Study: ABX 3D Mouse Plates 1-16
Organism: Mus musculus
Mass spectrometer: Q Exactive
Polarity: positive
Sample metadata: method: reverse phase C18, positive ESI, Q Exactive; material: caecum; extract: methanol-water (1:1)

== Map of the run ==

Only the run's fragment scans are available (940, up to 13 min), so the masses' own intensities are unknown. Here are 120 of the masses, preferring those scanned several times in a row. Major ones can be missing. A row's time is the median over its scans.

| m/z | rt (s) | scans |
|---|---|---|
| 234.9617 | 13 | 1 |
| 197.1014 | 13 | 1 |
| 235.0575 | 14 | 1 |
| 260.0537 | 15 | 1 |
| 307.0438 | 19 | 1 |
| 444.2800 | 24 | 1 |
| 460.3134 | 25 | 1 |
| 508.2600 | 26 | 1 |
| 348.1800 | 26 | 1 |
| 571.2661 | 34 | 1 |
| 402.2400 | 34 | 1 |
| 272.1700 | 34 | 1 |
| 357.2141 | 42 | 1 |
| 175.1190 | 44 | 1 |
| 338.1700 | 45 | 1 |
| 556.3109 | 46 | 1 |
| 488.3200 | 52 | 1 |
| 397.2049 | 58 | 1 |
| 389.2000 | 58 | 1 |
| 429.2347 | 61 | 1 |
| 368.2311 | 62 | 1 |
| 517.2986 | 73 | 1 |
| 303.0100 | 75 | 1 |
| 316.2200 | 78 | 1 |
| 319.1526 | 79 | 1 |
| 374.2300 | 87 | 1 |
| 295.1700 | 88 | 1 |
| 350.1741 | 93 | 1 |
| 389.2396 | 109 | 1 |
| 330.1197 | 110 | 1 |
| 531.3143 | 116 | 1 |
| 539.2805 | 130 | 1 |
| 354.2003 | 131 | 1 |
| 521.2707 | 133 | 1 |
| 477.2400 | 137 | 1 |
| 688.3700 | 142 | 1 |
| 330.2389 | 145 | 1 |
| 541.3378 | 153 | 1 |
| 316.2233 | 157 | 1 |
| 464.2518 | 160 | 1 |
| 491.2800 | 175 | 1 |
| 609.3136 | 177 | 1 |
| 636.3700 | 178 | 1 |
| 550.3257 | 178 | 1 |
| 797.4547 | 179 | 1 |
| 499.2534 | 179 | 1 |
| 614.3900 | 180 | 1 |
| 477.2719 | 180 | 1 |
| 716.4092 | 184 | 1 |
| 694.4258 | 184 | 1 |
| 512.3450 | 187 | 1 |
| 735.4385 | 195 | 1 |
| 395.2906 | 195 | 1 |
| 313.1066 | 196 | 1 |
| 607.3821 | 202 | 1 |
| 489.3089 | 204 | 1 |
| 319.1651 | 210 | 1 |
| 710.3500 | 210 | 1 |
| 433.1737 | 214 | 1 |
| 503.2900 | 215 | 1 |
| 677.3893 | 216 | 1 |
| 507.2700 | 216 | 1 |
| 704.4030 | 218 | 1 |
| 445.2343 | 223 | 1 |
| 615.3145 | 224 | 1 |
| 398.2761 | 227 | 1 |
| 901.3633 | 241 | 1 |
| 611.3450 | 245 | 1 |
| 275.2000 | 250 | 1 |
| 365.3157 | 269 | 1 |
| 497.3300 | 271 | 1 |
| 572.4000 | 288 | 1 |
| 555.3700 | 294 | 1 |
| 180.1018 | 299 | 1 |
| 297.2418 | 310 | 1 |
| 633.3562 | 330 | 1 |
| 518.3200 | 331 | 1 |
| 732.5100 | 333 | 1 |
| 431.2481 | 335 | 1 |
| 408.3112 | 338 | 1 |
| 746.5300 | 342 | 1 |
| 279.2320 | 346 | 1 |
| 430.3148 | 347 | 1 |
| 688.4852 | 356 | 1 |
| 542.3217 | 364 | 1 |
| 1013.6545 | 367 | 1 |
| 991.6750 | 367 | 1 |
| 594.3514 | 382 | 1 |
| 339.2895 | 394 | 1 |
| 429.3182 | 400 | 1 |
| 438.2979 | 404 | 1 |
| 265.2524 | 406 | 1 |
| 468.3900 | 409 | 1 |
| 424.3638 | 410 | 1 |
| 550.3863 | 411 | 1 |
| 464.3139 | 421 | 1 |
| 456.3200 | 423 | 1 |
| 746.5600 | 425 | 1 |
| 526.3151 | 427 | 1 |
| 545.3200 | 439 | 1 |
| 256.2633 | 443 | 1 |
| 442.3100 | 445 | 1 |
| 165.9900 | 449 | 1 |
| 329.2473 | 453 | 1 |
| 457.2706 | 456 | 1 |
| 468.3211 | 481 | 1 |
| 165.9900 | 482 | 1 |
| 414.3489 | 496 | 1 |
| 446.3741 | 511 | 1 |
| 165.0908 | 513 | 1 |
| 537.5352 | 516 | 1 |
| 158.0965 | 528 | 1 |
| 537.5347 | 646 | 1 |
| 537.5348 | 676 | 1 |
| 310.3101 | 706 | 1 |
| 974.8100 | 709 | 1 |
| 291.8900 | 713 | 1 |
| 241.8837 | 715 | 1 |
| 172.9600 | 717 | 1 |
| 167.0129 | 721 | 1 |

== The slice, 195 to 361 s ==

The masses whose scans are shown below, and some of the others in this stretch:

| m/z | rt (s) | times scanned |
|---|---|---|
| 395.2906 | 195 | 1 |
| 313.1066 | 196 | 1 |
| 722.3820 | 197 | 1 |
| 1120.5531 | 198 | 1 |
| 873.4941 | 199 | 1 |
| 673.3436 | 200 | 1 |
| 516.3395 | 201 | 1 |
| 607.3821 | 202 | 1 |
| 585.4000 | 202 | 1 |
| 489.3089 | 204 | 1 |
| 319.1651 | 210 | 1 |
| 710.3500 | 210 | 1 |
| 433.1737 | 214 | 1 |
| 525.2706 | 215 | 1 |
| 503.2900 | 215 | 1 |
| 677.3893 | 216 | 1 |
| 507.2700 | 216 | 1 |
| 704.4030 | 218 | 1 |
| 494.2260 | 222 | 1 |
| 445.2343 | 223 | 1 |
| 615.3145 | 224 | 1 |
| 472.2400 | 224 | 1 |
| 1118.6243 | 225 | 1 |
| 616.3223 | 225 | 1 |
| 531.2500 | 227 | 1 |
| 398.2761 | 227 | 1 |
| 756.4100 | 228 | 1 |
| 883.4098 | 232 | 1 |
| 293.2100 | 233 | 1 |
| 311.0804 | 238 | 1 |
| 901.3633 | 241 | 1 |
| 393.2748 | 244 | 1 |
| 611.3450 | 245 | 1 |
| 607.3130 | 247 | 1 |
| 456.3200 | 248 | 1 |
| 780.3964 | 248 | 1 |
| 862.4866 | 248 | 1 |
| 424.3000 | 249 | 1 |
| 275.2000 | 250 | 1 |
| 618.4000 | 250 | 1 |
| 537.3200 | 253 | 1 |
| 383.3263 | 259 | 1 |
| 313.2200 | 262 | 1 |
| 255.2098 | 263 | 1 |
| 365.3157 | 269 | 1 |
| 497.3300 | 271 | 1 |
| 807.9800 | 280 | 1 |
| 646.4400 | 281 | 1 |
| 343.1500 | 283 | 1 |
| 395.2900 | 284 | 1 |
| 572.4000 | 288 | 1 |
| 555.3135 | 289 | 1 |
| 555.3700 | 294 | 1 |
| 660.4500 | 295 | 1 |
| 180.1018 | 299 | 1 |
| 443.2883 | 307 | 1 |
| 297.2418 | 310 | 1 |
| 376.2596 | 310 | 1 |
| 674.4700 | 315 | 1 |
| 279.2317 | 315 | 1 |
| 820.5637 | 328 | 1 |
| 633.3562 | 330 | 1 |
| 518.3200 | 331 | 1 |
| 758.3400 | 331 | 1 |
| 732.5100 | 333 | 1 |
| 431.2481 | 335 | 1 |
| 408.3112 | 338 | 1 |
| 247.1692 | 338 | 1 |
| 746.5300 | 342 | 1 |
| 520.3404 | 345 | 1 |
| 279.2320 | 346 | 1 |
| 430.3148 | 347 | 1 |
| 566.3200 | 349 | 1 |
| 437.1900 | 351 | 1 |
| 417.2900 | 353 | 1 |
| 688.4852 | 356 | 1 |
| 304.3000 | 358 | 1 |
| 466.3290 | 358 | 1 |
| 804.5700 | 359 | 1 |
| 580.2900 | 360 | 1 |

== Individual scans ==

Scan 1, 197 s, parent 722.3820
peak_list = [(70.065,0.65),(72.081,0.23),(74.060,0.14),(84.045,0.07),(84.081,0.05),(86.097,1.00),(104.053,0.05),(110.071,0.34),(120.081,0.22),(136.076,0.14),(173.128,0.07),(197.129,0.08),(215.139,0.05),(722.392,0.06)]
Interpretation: Small ions: 136.076 C8H10NO+, 120.081 C8H10N+, 110.071 C5H8N3+, 86.097 C5H12N+, 84.081 C5H10N+, 84.045 C4H6NO+, 74.060 C3H8NO+, 72.081 C4H10N+, 70.065 C4H8N+. Formula candidates: C31H56N5O14+, score 0.09. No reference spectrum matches.

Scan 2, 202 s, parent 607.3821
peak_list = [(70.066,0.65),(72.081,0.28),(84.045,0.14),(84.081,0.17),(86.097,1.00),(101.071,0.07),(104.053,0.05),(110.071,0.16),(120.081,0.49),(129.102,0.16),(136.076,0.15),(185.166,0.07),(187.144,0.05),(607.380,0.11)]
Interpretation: Likely formula C28H52N6O7 ([M+Na]+, ion C28H52N6NaO7+). Another ion of the same compound would help confirm this. Confidence 0.87.
Peak formulas, by exact mass: m/z 70.066 C4H8N+ | m/z 72.081 C4H10N+ | m/z 84.045 C4H6NO+ | m/z 84.081 C5H10N+ | m/z 86.097 C5H12N+ | m/z 101.071 C4H9N2O+ | m/z 110.071 C5H8N3+ | m/z 120.081 C8H10N+ | m/z 129.102 C6H13N2O+ | m/z 136.076 C8H10NO+ | m/z 185.166 C10H21N2O+ | m/z 187.144 C9H19N2O2+ | m/z 607.380 C28H52N6NaO7+ (precursor)

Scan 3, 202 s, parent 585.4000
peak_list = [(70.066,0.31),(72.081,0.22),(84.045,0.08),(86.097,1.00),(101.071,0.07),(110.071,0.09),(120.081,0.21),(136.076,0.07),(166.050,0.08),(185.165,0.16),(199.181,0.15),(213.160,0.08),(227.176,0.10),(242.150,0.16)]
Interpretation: Elutes with scan 2, and together they fit one molecule, C28H52N6O7, as [M+Na]+ there and [M+H]+ here. [M+H]+ of C28H52N6O7; a weak lead is CC(C)CC(N)C(=O)NC(C(=O)NC(CCC(N)=O)C(=O)NC(CC(C)C)C(=O)NC(CC(C)C)C(=O)O)C(C)C or something close to it. Confidence 0.51.
Peak formulas, by exact mass: m/z 70.066 C4H8N+ | m/z 72.081 C4H10N+ | m/z 84.045 C4H6NO+ | m/z 86.097 C5H12N+ | m/z 101.071 C4H9N2O+ | m/z 110.071 C5H8N3+ | m/z 120.081 C8H10N+ | m/z 136.076 C8H10NO+ | m/z 166.050 C8H8NO3+ | m/z 185.165 C10H21N2O+ | m/z 199.181 C11H23N2O+ | m/z 213.160 C11H21N2O2+ | m/z 227.176 C12H23N2O2+ | m/z 242.150 C11H20N3O3+

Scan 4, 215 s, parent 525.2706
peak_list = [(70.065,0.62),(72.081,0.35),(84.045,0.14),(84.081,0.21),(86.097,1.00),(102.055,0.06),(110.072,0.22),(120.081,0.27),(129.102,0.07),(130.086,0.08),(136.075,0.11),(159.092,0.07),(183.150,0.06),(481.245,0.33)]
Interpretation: Tentative composition C26H38N4NaO6+. Confidence 0.65.
Peak formulas, by exact mass: m/z 70.065 C4H8N+ | m/z 72.081 C4H10N+ | m/z 84.045 C4H6NO+ | m/z 84.081 C5H10N+ | m/z 86.097 C5H12N+ | m/z 102.055 C4H8NO2+ | m/z 110.072 C5H8N3+ | m/z 120.081 C8H10N+ | m/z 129.102 C6H13N2O+ | m/z 130.086 C6H12NO2+ | m/z 136.075 C8H10NO+ | m/z 159.092 C10H11N2+ | m/z 183.150 C10H19N2O+

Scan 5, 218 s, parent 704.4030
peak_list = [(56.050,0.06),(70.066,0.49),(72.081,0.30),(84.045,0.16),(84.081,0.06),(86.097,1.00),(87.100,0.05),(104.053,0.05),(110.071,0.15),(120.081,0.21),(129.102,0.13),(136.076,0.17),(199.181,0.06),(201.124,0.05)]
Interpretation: Small ions: 136.076 C8H10NO+, 129.102 C6H13N2O+, 120.081 C8H10N+, 110.071 C5H8N3+, 86.097 C5H12N+, 84.081 C5H10N+, 84.045 C4H6NO+, 72.081 C4H10N+, 70.066 C4H8N+, 56.050 C3H6N+. Formula: undetermined. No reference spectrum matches.

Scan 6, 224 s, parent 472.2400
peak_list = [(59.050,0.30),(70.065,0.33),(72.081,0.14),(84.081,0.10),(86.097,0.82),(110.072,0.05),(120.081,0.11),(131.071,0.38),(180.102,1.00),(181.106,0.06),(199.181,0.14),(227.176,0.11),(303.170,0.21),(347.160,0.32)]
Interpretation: Small ions: 131.071 C6H11O3+, 120.081 C8H10N+, 86.097 C5H12N+, 84.081 C5H10N+, 72.081 C4H10N+, 70.065 C4H8N+, 59.050 C3H7O+. Formula: undetermined. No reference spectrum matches.

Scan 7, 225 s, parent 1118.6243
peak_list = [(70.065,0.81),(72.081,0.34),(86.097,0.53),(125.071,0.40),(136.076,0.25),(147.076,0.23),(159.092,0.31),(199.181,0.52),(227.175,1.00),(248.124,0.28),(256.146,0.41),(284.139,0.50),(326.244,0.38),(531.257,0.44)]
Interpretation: Tentative composition C56H84N11O13+. Confidence 0.77.
Peak formulas, by exact mass: m/z 70.065 C4H8N+ | m/z 72.081 C4H10N+ | m/z 86.097 C5H12N+ | m/z 125.071 C6H9N2O+ | m/z 136.076 C8H10NO+ | m/z 147.076 C5H11N2O3+ | m/z 159.092 C10H11N2+ | m/z 199.181 C11H23N2O+ | m/z 227.175 C12H23N2O2+ | m/z 248.124 C9H18N3O5+ | m/z 256.146 C17H20O2+• | m/z 284.139 C16H18N3O2+ | m/z 326.244 C17H32N3O3+

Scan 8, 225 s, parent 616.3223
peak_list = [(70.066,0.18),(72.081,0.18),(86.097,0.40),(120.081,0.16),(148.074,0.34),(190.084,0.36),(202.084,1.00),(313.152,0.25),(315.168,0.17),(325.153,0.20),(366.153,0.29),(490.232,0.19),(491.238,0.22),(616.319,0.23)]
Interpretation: Small ions: 120.081 C8H10N+, 86.097 C5H12N+, 72.081 C4H10N+, 70.066 C4H8N+. Formula: undetermined. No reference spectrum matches.

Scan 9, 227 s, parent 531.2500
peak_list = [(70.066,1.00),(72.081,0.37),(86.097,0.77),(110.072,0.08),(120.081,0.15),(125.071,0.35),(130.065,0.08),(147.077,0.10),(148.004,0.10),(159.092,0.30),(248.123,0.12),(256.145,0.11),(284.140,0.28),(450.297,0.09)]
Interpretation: Small ions: 159.092 C10H11N2+, 147.077 C5H11N2O3+, 130.065 C9H8N+, 125.071 C6H9N2O+, 120.081 C8H10N+, 110.072 C5H8N3+, 86.097 C5H12N+, 72.081 C4H10N+, 70.066 C4H8N+. Formula candidates: C19H39N4O13+, score 0.16. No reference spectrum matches.

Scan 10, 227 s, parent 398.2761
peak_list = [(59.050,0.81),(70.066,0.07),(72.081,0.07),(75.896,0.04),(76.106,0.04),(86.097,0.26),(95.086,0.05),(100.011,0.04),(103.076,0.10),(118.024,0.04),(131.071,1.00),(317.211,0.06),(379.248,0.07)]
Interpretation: Tentative composition C18H40NO8+. A better scan would help confirm this. Confidence 0.75.
Peak formulas, by exact mass: m/z 59.050 C3H7O+ | m/z 95.086 C7H11+ | m/z 103.076 C5H11O2+ | m/z 131.071 C6H11O3+

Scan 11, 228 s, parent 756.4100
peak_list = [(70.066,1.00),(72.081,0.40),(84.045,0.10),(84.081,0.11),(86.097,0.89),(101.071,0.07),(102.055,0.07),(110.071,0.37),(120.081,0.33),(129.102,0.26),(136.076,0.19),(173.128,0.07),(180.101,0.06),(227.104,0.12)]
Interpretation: Small ions: 136.076 C8H10NO+, 129.102 C6H13N2O+, 120.081 C8H10N+, 110.071 C5H8N3+, 102.055 C4H8NO2+, 101.071 C4H9N2O+, 86.097 C5H12N+, 84.081 C5H10N+, 84.045 C4H6NO+, 72.081 C4H10N+, 70.066 C4H8N+. Formula: undetermined. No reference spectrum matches.

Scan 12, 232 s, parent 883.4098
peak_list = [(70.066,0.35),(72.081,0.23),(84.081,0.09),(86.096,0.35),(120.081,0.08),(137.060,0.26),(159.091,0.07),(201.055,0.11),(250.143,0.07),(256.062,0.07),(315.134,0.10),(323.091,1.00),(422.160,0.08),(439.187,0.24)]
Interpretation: Small ions: 159.091 C10H11N2+, 120.081 C8H10N+, 86.096 C5H12N+, 84.081 C5H10N+, 72.081 C4H10N+, 70.066 C4H8N+. Formula: undetermined. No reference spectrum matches.

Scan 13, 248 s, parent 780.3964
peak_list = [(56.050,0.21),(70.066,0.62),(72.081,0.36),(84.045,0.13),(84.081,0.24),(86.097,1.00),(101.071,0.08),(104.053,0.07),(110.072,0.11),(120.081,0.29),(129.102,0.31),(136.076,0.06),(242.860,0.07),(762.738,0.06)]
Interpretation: Small ions: 136.076 C8H10NO+, 129.102 C6H13N2O+, 120.081 C8H10N+, 110.072 C5H8N3+, 101.071 C4H9N2O+, 86.097 C5H12N+, 84.081 C5H10N+, 84.045 C4H6NO+, 72.081 C4H10N+, 70.066 C4H8N+, 56.050 C3H6N+. Formula: undetermined. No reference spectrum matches.

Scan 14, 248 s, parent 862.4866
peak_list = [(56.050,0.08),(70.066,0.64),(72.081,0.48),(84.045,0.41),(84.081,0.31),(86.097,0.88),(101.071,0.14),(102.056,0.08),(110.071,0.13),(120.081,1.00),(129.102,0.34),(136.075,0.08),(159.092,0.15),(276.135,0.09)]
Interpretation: Small ions: 159.092 C10H11N2+, 129.102 C6H13N2O+, 120.081 C8H10N+, 110.071 C5H8N3+, 102.056 C4H8NO2+, 101.071 C4H9N2O+, 86.097 C5H12N+, 84.081 C5H10N+, 84.045 C4H6NO+, 72.081 C4H10N+, 70.066 C4H8N+, 56.050 C3H6N+. Formula: undetermined. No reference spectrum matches.

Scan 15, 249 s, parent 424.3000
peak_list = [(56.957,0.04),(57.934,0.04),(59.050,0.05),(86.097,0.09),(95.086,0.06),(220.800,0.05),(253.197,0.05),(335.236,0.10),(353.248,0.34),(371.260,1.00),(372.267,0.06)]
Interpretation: Small ions: 95.086 C7H11+, 86.097 C5H12N+. Formula: undetermined. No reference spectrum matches.

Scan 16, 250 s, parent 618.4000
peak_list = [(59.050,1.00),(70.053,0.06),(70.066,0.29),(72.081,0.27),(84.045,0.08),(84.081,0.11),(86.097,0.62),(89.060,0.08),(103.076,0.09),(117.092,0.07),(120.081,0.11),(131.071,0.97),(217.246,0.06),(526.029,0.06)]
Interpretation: Formula candidates: C35H56NO8+, score 0.83. If C35H56NO8+: assigned ions: 131.071 C6H11O3+, 120.081 C8H10N+, 117.092 C6H13O2+, 103.076 C5H11O2+, 86.097 C5H12N+, 84.081 C5H10N+, 84.045 C4H6NO+, 72.081 C4H10N+, 70.066 C4H8N+, 59.050 C3H7O+. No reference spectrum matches.

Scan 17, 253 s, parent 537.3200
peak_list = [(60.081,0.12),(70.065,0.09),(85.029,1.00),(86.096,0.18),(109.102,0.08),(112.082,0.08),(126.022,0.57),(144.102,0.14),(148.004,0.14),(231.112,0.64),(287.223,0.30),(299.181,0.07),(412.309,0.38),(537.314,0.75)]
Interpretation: Small ions: 109.102 C8H13+, 86.096 C5H12N+, 85.029 C4H5O2+, 70.065 C4H8N+, 60.081 C3H10N+. Formula: undetermined. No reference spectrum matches.

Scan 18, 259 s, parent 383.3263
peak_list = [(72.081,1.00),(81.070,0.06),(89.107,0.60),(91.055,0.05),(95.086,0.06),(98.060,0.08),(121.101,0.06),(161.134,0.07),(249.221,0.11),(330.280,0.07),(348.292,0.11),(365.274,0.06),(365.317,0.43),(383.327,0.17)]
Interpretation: Tentatively the lipid FA 18:2;O2 amide of putrescine (C22H42N2O3, [M+H]+). Confidence 0.65.
Peak formulas, by exact mass: m/z 72.081 C4H10N+ | m/z 81.070 C6H9+ | m/z 89.107 C4H13N2+ | m/z 91.055 C7H7+ | m/z 95.086 C7H11+ | m/z 98.060 C5H8NO+ | m/z 121.101 C9H13+ | m/z 249.221 C17H29O+ (C5H14N2O2 lost) | m/z 330.280 C22H36NO+ (2 H2O + NH3 lost) | m/z 365.317 C22H41N2O2+ (H2O lost) | m/z 383.327 C22H43N2O3+ (precursor)

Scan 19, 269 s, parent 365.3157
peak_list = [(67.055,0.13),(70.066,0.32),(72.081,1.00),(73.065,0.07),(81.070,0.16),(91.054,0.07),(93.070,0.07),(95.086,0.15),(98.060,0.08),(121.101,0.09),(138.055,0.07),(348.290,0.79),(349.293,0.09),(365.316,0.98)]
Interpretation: Tentatively the lipid FA 18:3;O amide of putrescine (C22H40N2O2, [M+H]+). Confidence 0.85.
Peak formulas, by exact mass: m/z 67.055 C5H7+ | m/z 70.066 C4H8N+ | m/z 72.081 C4H10N+ | m/z 73.065 C4H9O+ | m/z 81.070 C6H9+ | m/z 91.054 C7H7+ | m/z 93.070 C7H9+ | m/z 95.086 C7H11+ | m/z 98.060 C5H8NO+ | m/z 121.101 C9H13+ | m/z 138.055 C7H8NO2+ | m/z 348.290 C22H38NO2+ (NH3 lost) | m/z 365.316 C22H41N2O2+ (precursor)

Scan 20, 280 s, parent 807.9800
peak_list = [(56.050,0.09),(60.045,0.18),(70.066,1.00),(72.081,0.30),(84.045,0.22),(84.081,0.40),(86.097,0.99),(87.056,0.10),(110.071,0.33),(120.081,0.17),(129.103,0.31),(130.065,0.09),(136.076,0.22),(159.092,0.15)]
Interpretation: Small ions: 159.092 C10H11N2+, 136.076 C8H10NO+, 130.065 C9H8N+, 129.103 C6H13N2O+, 120.081 C8H10N+, 110.071 C5H8N3+, 87.056 C3H7N2O+, 86.097 C5H12N+, 84.081 C5H10N+, 84.045 C4H6NO+, 72.081 C4H10N+, 70.066 C4H8N+, 60.045 C2H6NO+, 56.050 C3H6N+. Formula: undetermined. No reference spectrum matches.

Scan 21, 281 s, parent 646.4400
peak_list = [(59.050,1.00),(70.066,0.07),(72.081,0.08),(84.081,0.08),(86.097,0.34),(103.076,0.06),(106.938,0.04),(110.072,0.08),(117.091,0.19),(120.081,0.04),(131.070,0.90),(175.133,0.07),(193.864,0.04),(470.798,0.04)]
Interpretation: Tentative composition C30H64NO13+. A better scan would help confirm this. Confidence 0.69.
Peak formulas, by exact mass: m/z 59.050 C3H7O+ | m/z 103.076 C5H11O2+ | m/z 117.091 C6H13O2+ | m/z 131.070 C6H11O3+ | m/z 175.133 C9H19O3+

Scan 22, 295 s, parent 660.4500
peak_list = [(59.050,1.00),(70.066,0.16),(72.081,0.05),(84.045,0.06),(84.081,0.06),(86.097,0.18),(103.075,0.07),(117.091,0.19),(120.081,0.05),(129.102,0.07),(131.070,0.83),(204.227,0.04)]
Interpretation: Small ions: 131.070 C6H11O3+, 129.102 C6H13N2O+, 120.081 C8H10N+, 117.091 C6H13O2+, 103.075 C5H11O2+, 86.097 C5H12N+, 84.081 C5H10N+, 84.045 C4H6NO+, 70.066 C4H8N+, 59.050 C3H7O+. Formula candidates: C35H66NO8S+, score 0.34. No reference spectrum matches.

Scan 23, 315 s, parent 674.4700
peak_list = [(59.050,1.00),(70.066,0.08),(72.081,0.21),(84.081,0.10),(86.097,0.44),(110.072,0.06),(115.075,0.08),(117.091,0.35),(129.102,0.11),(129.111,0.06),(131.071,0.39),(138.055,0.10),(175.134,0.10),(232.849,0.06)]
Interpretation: Small ions: 138.055 C7H8NO2+, 131.071 C6H11O3+, 129.102 C6H13N2O+, 117.091 C6H13O2+, 110.072 C5H8N3+, 86.097 C5H12N+, 84.081 C5H10N+, 72.081 C4H10N+, 70.066 C4H8N+, 59.050 C3H7O+. Formula: undetermined. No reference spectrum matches.

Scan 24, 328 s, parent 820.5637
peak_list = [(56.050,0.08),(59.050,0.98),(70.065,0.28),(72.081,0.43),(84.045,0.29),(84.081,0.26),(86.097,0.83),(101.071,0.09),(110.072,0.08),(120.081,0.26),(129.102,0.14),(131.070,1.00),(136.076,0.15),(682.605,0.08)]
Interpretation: Small ions: 136.076 C8H10NO+, 131.070 C6H11O3+, 129.102 C6H13N2O+, 120.081 C8H10N+, 101.071 C4H9N2O+, 86.097 C5H12N+, 84.081 C5H10N+, 84.045 C4H6NO+, 72.081 C4H10N+, 70.065 C4H8N+, 59.050 C3H7O+, 56.050 C3H6N+. Formula: undetermined. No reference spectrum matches.

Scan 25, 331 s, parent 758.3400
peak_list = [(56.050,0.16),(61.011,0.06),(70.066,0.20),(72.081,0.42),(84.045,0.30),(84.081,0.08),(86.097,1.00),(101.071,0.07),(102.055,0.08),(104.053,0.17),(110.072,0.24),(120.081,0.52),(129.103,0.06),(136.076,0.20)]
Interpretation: Small ions: 136.076 C8H10NO+, 129.103 C6H13N2O+, 120.081 C8H10N+, 110.072 C5H8N3+, 102.055 C4H8NO2+, 101.071 C4H9N2O+, 86.097 C5H12N+, 84.081 C5H10N+, 84.045 C4H6NO+, 72.081 C4H10N+, 70.066 C4H8N+, 56.050 C3H6N+. Formula candidates: C41H52N5O5S2+, score 0.22. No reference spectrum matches.

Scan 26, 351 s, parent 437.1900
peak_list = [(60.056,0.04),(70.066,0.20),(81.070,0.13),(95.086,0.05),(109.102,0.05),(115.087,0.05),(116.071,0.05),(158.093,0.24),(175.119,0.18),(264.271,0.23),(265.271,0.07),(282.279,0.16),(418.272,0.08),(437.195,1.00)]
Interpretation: Small ions: 116.071 C5H10NO2+, 115.087 C5H11N2O+, 109.102 C8H13+, 95.086 C7H11+, 81.070 C6H9+, 70.066 C4H8N+. Formula: undetermined. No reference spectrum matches.

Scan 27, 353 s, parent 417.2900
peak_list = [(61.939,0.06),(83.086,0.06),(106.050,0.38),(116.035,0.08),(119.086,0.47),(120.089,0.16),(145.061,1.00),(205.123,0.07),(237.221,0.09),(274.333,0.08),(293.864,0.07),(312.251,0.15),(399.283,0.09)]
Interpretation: Small ions: 145.061 C5H9N2O3+, 119.086 C9H11+, 116.035 C4H6NO3+, 106.050 C3H8NO3+, 83.086 C6H11+. Formula: undetermined. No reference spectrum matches.

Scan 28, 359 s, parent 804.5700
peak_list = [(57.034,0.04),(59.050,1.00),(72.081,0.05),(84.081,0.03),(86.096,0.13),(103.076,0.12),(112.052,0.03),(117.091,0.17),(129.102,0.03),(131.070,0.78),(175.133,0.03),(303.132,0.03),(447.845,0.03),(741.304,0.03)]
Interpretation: Tentative composition C39H82NO15+. Confidence 0.69.
Peak formulas, by exact mass: m/z 59.050 C3H7O+ | m/z 103.076 C5H11O2+ | m/z 117.091 C6H13O2+ | m/z 131.070 C6H11O3+
Chance of each structure for C39H78O15 [M+NH4]+: CC(O)COC(C)COC(C)COC(C)COC(C)COC(C)COC(C)COC(C)COC(C)COC(C)COC(C)COC(C)COC(C)C(=O)O (in silico), p=0.11 | CC(O)COC(C)COC(C)COC(C)COC(C)COC(C)COC(C)COC(C)COC(C)COC(C)COC(C)COC(C)COCCC(=O)O, p=0.06 | not listed, p=0.83

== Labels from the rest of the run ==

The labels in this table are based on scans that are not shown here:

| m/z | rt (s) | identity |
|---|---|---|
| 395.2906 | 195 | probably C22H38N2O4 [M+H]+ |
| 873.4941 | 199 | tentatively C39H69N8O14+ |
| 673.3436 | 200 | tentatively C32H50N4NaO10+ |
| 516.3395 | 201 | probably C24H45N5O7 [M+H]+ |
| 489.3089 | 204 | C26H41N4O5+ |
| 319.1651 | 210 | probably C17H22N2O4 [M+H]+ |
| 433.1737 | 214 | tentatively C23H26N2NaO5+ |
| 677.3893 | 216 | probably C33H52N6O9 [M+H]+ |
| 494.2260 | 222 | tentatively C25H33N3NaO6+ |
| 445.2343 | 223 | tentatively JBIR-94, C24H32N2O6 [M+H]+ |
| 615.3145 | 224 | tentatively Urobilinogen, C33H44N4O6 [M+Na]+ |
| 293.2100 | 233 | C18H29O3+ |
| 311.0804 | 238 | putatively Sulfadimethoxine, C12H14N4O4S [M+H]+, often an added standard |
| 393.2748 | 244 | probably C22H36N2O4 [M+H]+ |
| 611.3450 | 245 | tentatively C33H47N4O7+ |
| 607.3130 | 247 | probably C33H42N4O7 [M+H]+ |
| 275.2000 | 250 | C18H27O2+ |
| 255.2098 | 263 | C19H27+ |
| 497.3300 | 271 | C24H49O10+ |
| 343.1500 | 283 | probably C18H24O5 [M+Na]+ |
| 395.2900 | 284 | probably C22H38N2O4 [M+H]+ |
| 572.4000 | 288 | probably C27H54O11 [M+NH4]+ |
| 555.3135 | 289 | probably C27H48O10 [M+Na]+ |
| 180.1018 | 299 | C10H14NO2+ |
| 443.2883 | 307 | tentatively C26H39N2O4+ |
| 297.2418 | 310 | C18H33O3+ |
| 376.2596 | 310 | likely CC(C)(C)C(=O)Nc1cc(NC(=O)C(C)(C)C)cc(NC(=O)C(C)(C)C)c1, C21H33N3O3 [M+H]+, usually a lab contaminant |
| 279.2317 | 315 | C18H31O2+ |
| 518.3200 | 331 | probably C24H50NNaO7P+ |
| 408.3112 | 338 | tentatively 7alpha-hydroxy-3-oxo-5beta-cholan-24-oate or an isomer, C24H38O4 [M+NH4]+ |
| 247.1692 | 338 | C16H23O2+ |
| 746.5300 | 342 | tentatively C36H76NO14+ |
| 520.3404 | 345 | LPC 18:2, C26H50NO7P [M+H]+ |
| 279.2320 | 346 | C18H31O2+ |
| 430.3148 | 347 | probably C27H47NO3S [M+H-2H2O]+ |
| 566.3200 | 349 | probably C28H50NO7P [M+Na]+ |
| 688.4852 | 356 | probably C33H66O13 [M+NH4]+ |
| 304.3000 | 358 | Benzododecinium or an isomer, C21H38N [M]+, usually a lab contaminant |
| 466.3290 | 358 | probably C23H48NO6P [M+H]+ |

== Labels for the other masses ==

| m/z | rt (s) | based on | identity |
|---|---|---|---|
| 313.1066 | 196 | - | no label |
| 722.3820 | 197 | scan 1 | no label |
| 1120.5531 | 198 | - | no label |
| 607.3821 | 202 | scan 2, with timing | probably [M+Na]+ of the molecule that gives 585.4000 (C28H52N6O7) |
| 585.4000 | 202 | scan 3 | tentatively CC(C)CC(N)C(=O)NC(C(=O)NC(CCC(N)=O)C(=O)NC(CC(C)C)C(=O)NC(CC(C)C)C(=O)O)C(C)C or an isomer, C28H52N6O7 [M+H]+ |
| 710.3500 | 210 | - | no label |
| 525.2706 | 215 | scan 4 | tentatively C26H38N4NaO6+ |
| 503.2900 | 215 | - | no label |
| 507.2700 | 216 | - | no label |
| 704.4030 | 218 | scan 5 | no label |
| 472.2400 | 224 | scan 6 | no label |
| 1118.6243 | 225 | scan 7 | tentatively C56H84N11O13+ |
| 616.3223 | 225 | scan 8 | no label |
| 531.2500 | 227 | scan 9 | no label |
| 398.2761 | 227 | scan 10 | tentatively C18H40NO8+ |
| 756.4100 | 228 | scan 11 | no label |
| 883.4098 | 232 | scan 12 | no label |
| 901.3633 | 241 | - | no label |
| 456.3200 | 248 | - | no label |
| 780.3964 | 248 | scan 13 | no label |
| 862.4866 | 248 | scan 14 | no label |
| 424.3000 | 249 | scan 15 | no label |
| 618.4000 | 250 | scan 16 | no label |
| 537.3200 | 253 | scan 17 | no label |
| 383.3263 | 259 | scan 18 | tentatively FA 18:2;O2 amide of putrescine, C22H42N2O3 [M+H]+ |
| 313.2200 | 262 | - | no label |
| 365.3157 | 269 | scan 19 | tentatively FA 18:3;O amide of putrescine, C22H40N2O2 [M+H]+ |
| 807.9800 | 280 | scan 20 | no label |
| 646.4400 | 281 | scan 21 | tentatively C30H64NO13+ |
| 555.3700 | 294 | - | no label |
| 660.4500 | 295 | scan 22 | no label |
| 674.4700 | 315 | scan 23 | no label |
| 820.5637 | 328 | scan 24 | no label |
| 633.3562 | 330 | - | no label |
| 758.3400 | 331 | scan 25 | no label |
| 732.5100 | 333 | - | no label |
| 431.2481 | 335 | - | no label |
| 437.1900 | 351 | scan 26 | no label |
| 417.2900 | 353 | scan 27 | no label |
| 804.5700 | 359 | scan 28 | tentatively C39H82NO15+ |
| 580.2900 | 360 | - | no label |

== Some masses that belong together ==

- At 202 s, 2 masses probably come from one molecule, tentatively CC(C)CC(N)C(=O)NC(C(=O)NC(CCC(N)=O)C(=O)NC(CC(C)C)C(=O)NC(CC(C)C)C(=O)O)C(C)C or an isomer (C28H52N6O7): 585.4000 [M+H]+ and 607.3821 [M+Na]+.